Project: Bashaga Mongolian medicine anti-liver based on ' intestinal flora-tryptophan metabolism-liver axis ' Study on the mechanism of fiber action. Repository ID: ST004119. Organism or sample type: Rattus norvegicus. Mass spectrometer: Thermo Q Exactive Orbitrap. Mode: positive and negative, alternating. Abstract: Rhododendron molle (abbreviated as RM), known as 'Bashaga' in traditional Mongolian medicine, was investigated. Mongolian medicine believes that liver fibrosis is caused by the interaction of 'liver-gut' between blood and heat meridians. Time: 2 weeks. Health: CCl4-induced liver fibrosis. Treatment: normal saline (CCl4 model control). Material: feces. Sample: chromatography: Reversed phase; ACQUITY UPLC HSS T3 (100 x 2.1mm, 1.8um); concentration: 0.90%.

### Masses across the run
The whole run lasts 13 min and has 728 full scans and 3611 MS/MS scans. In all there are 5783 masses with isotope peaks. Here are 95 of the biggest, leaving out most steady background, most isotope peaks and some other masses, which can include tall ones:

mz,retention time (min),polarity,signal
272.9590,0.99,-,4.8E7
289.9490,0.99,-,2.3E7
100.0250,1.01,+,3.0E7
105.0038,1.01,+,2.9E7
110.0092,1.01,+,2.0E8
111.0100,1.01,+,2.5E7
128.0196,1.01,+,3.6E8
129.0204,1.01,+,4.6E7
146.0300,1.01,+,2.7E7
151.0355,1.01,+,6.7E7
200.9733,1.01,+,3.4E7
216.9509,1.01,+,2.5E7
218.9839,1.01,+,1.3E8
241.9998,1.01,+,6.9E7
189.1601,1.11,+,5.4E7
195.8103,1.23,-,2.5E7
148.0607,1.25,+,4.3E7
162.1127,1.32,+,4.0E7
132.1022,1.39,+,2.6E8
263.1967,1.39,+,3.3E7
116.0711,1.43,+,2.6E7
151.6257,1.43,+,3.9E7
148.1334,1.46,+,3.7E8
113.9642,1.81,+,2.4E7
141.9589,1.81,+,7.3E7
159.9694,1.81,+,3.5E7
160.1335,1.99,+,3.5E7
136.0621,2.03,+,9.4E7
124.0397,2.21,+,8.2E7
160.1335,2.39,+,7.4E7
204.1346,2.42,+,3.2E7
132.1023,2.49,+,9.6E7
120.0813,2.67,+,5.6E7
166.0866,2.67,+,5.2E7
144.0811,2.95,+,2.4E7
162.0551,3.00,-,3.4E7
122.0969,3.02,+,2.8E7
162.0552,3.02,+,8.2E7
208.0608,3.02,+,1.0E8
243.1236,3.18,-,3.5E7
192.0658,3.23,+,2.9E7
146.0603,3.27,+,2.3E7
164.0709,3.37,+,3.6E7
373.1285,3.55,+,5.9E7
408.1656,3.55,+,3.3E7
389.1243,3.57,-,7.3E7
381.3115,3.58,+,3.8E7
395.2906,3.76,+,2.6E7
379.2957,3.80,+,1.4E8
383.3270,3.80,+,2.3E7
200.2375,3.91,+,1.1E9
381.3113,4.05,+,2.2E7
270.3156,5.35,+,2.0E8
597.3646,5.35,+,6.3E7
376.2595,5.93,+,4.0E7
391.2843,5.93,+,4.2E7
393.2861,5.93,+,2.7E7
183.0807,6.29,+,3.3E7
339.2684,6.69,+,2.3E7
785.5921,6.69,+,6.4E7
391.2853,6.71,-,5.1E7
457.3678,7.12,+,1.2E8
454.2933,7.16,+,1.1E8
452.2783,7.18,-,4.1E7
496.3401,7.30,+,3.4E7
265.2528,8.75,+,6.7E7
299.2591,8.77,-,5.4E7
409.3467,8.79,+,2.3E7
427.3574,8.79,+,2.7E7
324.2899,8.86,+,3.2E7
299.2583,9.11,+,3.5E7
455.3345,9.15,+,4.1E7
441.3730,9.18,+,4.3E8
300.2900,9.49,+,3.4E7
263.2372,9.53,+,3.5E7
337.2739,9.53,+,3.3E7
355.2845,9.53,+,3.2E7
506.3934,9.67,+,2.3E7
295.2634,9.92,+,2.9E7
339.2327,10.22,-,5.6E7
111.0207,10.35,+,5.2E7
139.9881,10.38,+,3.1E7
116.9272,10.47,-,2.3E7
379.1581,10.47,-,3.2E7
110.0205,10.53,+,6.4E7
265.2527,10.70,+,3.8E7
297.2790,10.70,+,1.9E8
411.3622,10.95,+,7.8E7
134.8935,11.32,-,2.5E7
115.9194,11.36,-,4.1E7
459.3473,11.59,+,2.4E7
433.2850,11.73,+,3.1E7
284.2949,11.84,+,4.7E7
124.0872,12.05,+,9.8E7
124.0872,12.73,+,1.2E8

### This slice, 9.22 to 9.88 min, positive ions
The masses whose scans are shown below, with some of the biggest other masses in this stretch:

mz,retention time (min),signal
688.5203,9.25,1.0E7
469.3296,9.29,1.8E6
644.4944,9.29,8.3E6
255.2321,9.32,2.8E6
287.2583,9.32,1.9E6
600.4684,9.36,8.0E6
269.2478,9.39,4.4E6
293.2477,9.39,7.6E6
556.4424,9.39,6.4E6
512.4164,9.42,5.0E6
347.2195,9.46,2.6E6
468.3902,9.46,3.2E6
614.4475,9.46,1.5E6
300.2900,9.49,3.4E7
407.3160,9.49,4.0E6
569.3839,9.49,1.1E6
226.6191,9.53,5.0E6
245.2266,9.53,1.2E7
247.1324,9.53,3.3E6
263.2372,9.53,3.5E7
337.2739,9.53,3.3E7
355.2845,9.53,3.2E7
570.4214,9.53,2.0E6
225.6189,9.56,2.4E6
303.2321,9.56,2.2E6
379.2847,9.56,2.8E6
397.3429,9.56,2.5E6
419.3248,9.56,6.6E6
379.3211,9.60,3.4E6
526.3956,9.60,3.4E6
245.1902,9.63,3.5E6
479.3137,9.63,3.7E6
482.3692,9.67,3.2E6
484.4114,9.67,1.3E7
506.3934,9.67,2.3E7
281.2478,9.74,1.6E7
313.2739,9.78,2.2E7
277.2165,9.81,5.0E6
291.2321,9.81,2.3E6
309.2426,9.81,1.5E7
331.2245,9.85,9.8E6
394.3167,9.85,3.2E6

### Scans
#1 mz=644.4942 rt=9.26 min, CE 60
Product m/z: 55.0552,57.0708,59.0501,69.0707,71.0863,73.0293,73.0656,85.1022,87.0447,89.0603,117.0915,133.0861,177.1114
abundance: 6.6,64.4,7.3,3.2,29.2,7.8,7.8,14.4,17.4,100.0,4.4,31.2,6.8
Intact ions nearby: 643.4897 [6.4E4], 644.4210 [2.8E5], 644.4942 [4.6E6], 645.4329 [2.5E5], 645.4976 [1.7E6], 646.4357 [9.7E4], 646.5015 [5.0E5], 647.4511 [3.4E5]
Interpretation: [M+NH4]+ of C32H66O11; a weak lead is CCCCCCCCCCCCOCCOCCOCCOCCOCCOCCOCCOCCOCCOCCO or something close to it. Confidence 0.53. Class: Organooxygen compounds.

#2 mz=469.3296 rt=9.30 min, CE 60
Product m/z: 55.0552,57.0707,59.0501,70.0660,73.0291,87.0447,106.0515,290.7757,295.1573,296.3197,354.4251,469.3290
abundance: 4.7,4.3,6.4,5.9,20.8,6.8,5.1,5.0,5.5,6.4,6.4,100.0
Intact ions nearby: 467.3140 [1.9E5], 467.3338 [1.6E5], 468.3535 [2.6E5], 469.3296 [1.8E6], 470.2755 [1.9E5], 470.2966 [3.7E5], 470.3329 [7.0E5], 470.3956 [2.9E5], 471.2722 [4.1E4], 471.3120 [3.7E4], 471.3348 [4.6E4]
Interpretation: Small ions: 87.0447 C4H7O2+, 73.0291 C3H5O2+, 70.0660 C4H8N+. Often a marker: 70.0660 (proline immonium); isomers are possible.

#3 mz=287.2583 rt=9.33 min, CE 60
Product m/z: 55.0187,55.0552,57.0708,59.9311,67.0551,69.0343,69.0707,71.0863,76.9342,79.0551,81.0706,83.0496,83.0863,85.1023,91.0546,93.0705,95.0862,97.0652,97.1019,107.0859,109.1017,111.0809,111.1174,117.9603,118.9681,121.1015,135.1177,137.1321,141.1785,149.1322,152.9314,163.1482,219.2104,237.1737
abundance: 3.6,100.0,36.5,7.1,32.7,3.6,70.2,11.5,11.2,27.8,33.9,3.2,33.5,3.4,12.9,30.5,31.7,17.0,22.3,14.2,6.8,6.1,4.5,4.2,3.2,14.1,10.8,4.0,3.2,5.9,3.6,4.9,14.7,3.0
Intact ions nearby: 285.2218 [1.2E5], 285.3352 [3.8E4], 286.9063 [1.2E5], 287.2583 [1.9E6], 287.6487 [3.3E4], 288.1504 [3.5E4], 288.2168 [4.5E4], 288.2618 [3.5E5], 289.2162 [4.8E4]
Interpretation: Likely formula C17H34O3 ([M+H]+, ion C17H35O3+). Confidence 0.95.
Possible structures for C17H34O3 [M+H]+ (probability): methyl 10-hydroxyhexadecanoate, CCCCCCC(O)CCCCCCCCC(=O)OC (5%) | methyl 9-hydroxyhexadecanoate, CCCCCCCC(O)CCCCCCCC(=O)OC (5%) | Methyl 16-hydroxyhexadecanoate, COC(=O)CCCCCCCCCCCCCCCO (4%) | methyl 8-hydroxyhexadecanoate, CCCCCCCCC(O)CCCCCCC(=O)OC (3%) | methyl 7-hydroxyhexadecanoate, CCCCCCCCCC(O)CCCCCC(=O)OC (3%) | none of these (80%)

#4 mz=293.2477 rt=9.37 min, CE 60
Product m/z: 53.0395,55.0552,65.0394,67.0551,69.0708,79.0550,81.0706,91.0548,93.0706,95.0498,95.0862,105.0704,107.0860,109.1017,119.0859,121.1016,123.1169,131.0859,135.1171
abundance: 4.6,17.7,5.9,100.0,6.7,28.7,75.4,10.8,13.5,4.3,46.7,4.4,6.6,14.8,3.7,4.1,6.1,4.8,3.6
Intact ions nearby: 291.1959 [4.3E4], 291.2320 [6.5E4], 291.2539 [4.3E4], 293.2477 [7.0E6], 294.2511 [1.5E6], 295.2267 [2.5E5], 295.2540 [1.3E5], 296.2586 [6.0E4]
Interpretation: Tentatively the lipid FA 18:3 methyl ester (C19H32O2, [M+H]+). Confidence 0.83.

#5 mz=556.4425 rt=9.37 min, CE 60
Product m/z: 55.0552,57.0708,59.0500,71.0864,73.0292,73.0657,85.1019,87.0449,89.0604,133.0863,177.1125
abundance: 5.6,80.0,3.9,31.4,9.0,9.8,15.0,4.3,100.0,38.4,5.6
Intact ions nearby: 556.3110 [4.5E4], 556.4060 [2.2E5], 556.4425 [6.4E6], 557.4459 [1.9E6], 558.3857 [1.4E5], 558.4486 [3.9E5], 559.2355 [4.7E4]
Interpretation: Likely Octaethylene glycol monododecyl ether, CCCCCCCCCCCCOCCOCCOCCOCCOCCOCCOCCOCCO or a close isomer (C28H58O9, [M+NH4]+). Confidence 0.74.

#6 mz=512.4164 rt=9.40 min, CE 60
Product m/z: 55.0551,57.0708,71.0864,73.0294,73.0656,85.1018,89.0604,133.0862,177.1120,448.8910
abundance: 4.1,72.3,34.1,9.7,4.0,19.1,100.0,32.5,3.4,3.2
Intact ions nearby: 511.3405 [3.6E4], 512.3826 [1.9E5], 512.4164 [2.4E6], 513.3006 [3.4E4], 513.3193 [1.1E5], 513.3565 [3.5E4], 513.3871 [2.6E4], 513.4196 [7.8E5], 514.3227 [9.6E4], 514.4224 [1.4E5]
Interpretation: [M+NH4]+ of C26H54O8; a weak lead is Dodecylheptaglycol, CCCCCCCCCCCCOCCOCCOCCOCCOCCOCCOCCO or something close to it. Confidence 0.52.

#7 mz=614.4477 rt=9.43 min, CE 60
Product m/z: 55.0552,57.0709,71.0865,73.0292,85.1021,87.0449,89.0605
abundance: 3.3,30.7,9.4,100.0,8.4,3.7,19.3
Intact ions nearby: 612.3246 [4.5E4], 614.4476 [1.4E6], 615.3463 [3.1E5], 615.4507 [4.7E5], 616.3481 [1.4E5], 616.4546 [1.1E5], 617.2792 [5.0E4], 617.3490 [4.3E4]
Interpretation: Ion formula probably C30H64NO11+. The call may need more than this one scan. Confidence 0.55.

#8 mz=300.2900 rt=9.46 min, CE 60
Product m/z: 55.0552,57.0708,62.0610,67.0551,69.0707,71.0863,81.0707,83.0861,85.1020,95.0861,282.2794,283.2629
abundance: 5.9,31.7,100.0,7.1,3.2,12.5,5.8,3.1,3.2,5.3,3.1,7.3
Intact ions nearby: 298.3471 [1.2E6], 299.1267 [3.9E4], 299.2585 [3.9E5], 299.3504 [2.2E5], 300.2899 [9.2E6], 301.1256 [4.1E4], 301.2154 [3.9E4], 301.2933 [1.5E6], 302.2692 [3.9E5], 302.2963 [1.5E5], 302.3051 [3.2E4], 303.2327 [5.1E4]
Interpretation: Likely Palmitoylethanolamide, CCCCCCCCCCCCCCCC(=O)NCCO or a close isomer (C18H37NO2, [M+H]+). Confidence 0.88.

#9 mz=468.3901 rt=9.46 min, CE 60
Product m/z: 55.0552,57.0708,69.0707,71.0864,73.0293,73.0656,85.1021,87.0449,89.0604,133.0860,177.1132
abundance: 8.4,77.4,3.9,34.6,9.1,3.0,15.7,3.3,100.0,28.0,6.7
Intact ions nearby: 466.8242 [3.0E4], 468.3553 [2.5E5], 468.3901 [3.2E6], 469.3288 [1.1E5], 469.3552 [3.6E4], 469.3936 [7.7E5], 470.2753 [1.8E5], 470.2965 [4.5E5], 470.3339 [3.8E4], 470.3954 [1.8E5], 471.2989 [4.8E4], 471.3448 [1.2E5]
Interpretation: [M+NH4]+ of C24H50O7; a weak lead is Hexaethylene glycol monododecyl ether, CCCCCCCCCCCCOCCOCCOCCOCCOCCOCCO or something close to it. Confidence 0.55.

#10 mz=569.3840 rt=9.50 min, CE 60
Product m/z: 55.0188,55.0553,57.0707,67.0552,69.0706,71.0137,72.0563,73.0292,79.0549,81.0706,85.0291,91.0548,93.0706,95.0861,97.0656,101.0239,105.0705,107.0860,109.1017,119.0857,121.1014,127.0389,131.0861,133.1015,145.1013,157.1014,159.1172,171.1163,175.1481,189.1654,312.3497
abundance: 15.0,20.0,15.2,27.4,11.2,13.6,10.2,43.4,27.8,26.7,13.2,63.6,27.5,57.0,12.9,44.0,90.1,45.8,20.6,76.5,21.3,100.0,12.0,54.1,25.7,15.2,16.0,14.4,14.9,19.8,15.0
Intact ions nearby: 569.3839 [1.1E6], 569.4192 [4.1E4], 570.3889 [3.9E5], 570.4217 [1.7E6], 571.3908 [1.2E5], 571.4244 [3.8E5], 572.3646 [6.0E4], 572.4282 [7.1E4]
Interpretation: Ion formula probably C35H53O6+. Confidence 0.88.

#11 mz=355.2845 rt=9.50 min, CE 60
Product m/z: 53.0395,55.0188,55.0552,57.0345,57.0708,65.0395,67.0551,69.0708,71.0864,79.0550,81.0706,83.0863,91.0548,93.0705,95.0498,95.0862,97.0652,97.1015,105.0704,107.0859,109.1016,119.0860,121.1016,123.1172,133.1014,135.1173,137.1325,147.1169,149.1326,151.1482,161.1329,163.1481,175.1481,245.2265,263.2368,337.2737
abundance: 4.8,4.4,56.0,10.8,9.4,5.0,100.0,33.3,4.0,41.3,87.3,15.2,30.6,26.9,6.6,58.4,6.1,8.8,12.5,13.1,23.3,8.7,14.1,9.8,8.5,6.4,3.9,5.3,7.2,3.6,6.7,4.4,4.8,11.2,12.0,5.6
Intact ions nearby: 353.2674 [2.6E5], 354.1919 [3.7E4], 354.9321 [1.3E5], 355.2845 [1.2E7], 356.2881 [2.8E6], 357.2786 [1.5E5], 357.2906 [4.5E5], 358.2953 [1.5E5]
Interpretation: Likely formula C21H38O4 ([M+H]+, ion C21H39O4+). Confidence 0.96.

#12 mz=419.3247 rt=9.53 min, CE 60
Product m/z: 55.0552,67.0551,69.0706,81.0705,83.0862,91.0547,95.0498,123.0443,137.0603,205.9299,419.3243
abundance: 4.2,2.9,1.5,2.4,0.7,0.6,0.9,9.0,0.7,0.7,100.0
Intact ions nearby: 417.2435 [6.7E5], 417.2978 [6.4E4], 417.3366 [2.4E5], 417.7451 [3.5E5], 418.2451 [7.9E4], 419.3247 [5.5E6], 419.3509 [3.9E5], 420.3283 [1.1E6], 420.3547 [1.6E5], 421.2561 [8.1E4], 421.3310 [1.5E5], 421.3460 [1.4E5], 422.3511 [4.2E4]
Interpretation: Ion formula probably C23H44N2NaO3+. Confidence 0.86. Class: Carboxylic acids and derivatives. This ion alone may not settle the call.

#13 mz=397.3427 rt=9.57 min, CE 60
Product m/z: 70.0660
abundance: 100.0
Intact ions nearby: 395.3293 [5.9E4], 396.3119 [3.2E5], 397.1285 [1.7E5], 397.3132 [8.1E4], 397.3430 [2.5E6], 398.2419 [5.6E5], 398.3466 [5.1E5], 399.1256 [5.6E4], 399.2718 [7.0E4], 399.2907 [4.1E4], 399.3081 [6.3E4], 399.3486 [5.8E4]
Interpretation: Ion formula probably C23H45N2O3+. Confidence 0.88. Class: Carboxylic acids and derivatives.

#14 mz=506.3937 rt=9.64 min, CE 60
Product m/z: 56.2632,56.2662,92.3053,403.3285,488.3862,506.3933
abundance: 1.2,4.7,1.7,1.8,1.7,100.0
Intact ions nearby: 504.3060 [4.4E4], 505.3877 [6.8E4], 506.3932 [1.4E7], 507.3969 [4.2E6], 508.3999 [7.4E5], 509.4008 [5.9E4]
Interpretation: Precursor loses H2O to 488.3862. Ion formula probably C27H53N3NaO4+. A better scan would help confirm this.

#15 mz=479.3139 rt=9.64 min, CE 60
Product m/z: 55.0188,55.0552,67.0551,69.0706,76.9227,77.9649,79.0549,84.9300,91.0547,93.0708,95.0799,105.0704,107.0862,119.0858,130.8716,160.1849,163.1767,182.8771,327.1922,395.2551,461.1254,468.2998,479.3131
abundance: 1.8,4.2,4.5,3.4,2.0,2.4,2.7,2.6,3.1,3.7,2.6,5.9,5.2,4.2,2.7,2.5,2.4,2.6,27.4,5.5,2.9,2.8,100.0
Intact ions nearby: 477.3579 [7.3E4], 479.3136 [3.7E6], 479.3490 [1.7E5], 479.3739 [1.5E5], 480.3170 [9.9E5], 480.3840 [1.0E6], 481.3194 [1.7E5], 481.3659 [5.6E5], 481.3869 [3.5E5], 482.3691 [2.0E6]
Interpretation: Ion formula probably C29H44NaO4+. This ion alone may not settle the call.

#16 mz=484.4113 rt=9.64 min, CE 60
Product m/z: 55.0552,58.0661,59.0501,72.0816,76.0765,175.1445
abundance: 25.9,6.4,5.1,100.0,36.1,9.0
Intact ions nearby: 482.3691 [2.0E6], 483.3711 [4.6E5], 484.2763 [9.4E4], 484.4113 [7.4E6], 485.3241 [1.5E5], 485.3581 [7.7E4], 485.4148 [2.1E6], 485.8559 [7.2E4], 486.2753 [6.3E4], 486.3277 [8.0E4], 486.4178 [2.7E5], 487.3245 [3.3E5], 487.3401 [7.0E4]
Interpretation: Ion formula probably C27H54N3O4+. This ion alone may not settle the call. Confidence 0.82.

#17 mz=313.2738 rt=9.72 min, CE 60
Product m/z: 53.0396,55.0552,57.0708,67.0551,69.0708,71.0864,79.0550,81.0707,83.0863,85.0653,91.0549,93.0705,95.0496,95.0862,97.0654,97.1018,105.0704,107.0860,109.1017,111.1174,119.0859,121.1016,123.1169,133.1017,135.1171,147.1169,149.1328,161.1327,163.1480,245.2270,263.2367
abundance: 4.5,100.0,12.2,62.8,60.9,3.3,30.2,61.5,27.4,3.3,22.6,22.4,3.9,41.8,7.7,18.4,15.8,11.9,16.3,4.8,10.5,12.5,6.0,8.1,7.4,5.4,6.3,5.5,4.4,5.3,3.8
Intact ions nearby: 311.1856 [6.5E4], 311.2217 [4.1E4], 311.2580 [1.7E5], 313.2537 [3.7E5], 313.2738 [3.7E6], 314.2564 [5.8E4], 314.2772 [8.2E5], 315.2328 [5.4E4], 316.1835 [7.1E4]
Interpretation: Tentatively the lipid FA 18:1;O methyl ester (C19H36O3, [M+H]+). Confidence 0.85.

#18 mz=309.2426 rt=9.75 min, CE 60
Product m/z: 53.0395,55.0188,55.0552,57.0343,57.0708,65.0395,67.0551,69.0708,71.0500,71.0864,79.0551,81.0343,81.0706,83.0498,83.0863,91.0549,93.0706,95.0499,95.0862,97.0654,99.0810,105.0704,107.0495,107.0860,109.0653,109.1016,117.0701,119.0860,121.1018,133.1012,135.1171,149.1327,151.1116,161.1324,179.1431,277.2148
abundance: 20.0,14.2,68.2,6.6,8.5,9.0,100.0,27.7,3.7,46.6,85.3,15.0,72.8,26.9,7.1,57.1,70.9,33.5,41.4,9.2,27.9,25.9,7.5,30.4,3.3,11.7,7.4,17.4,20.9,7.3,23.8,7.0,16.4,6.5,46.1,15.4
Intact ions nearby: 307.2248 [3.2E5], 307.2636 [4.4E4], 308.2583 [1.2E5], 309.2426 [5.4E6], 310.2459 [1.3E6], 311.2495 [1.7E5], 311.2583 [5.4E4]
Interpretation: Tentatively the lipid FA 18:3;O methyl ester (C19H32O3, [M+H]+). Confidence 0.62.

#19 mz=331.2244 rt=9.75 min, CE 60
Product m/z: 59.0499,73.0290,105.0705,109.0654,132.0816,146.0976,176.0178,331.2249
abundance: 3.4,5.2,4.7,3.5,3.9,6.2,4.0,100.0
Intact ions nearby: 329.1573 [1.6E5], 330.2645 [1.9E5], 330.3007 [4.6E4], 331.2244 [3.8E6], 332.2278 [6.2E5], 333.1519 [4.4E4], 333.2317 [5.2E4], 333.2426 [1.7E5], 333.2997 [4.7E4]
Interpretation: Comes out with scan 18, and together they fit one molecule, C19H32O3, as [M+H]+ there and [M+Na]+ here. That would make the ion C19H32NaO3+.

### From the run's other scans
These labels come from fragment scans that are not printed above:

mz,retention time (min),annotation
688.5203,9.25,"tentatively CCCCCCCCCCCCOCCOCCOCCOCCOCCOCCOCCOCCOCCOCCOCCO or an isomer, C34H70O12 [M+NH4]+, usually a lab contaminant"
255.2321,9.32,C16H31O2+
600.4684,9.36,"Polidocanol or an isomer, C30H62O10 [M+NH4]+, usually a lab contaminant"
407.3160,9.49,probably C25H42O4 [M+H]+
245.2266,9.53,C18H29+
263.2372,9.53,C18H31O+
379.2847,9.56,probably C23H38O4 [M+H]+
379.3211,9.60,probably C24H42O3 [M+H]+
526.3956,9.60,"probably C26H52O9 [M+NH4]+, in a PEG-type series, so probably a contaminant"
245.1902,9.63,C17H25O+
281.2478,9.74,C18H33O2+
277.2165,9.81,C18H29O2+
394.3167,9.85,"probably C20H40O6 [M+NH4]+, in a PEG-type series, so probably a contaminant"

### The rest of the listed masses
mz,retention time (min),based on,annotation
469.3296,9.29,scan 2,unknown
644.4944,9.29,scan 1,"tentatively CCCCCCCCCCCCOCCOCCOCCOCCOCCOCCOCCOCCOCCOCCO or an isomer, C32H66O11 [M+NH4]+, usually a lab contaminant"
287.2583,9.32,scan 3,probably C17H34O3 [M+H]+
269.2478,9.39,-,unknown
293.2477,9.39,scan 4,"tentatively FA 18:3 methyl ester, C19H32O2 [M+H]+"
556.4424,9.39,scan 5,"likely Octaethylene glycol monododecyl ether or an isomer, C28H58O9 [M+NH4]+, usually a lab contaminant"
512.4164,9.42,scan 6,"tentatively Dodecylheptaglycol or an isomer, C26H54O8 [M+NH4]+, usually a lab contaminant"
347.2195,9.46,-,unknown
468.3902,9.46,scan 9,"tentatively Hexaethylene glycol monododecyl ether or an isomer, C24H50O7 [M+NH4]+, usually a lab contaminant"
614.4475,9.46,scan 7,"tentatively C30H64NO11+, in a PEG-type series, so probably a contaminant"
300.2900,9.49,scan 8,"likely Palmitoylethanolamide or an isomer, C18H37NO2 [M+H]+"
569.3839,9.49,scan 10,tentatively C35H53O6+
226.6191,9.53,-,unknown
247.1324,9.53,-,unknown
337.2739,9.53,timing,probably [M+H-H2O]+ of the molecule that gives 355.2845 (C21H38O4)
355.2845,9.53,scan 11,probably C21H38O4 [M+H]+
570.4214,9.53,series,"likely an ethoxylated polymer, one of a series with steps of C2H4O"
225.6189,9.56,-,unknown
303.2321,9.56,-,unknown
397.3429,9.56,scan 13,tentatively C23H45N2O3+
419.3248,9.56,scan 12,tentatively C23H44N2NaO3+
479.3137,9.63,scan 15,tentatively C29H44NaO4+
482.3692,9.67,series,"likely an ethoxylated polymer, one of a series with steps of C2H4O"
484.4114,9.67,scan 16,tentatively C27H54N3O4+
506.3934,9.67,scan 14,tentatively C27H53N3NaO4+
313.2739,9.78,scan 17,"tentatively FA 18:1;O methyl ester, C19H36O3 [M+H]+"
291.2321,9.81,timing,probably [M+H-H2O]+ of the molecule that gives 309.2426 (tentatively FA 18:3;O methyl ester)
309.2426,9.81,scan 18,"tentatively FA 18:3;O methyl ester, C19H32O3 [M+H]+"
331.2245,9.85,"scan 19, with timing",probably [M+Na]+ of the molecule that gives 309.2426 (tentatively FA 18:3;O methyl ester)

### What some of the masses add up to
- At 9.53 min, 2 masses probably come from one molecule, C21H38O4: 355.2845 [M+H]+ and 337.2739 [M+H-H2O]+.
- At 9.81 min, 3 masses probably come from one molecule, tentatively FA 18:3;O methyl ester (C19H32O3): 309.2426 [M+H]+, 331.2245 [M+Na]+ and 291.2321 [M+H-H2O]+.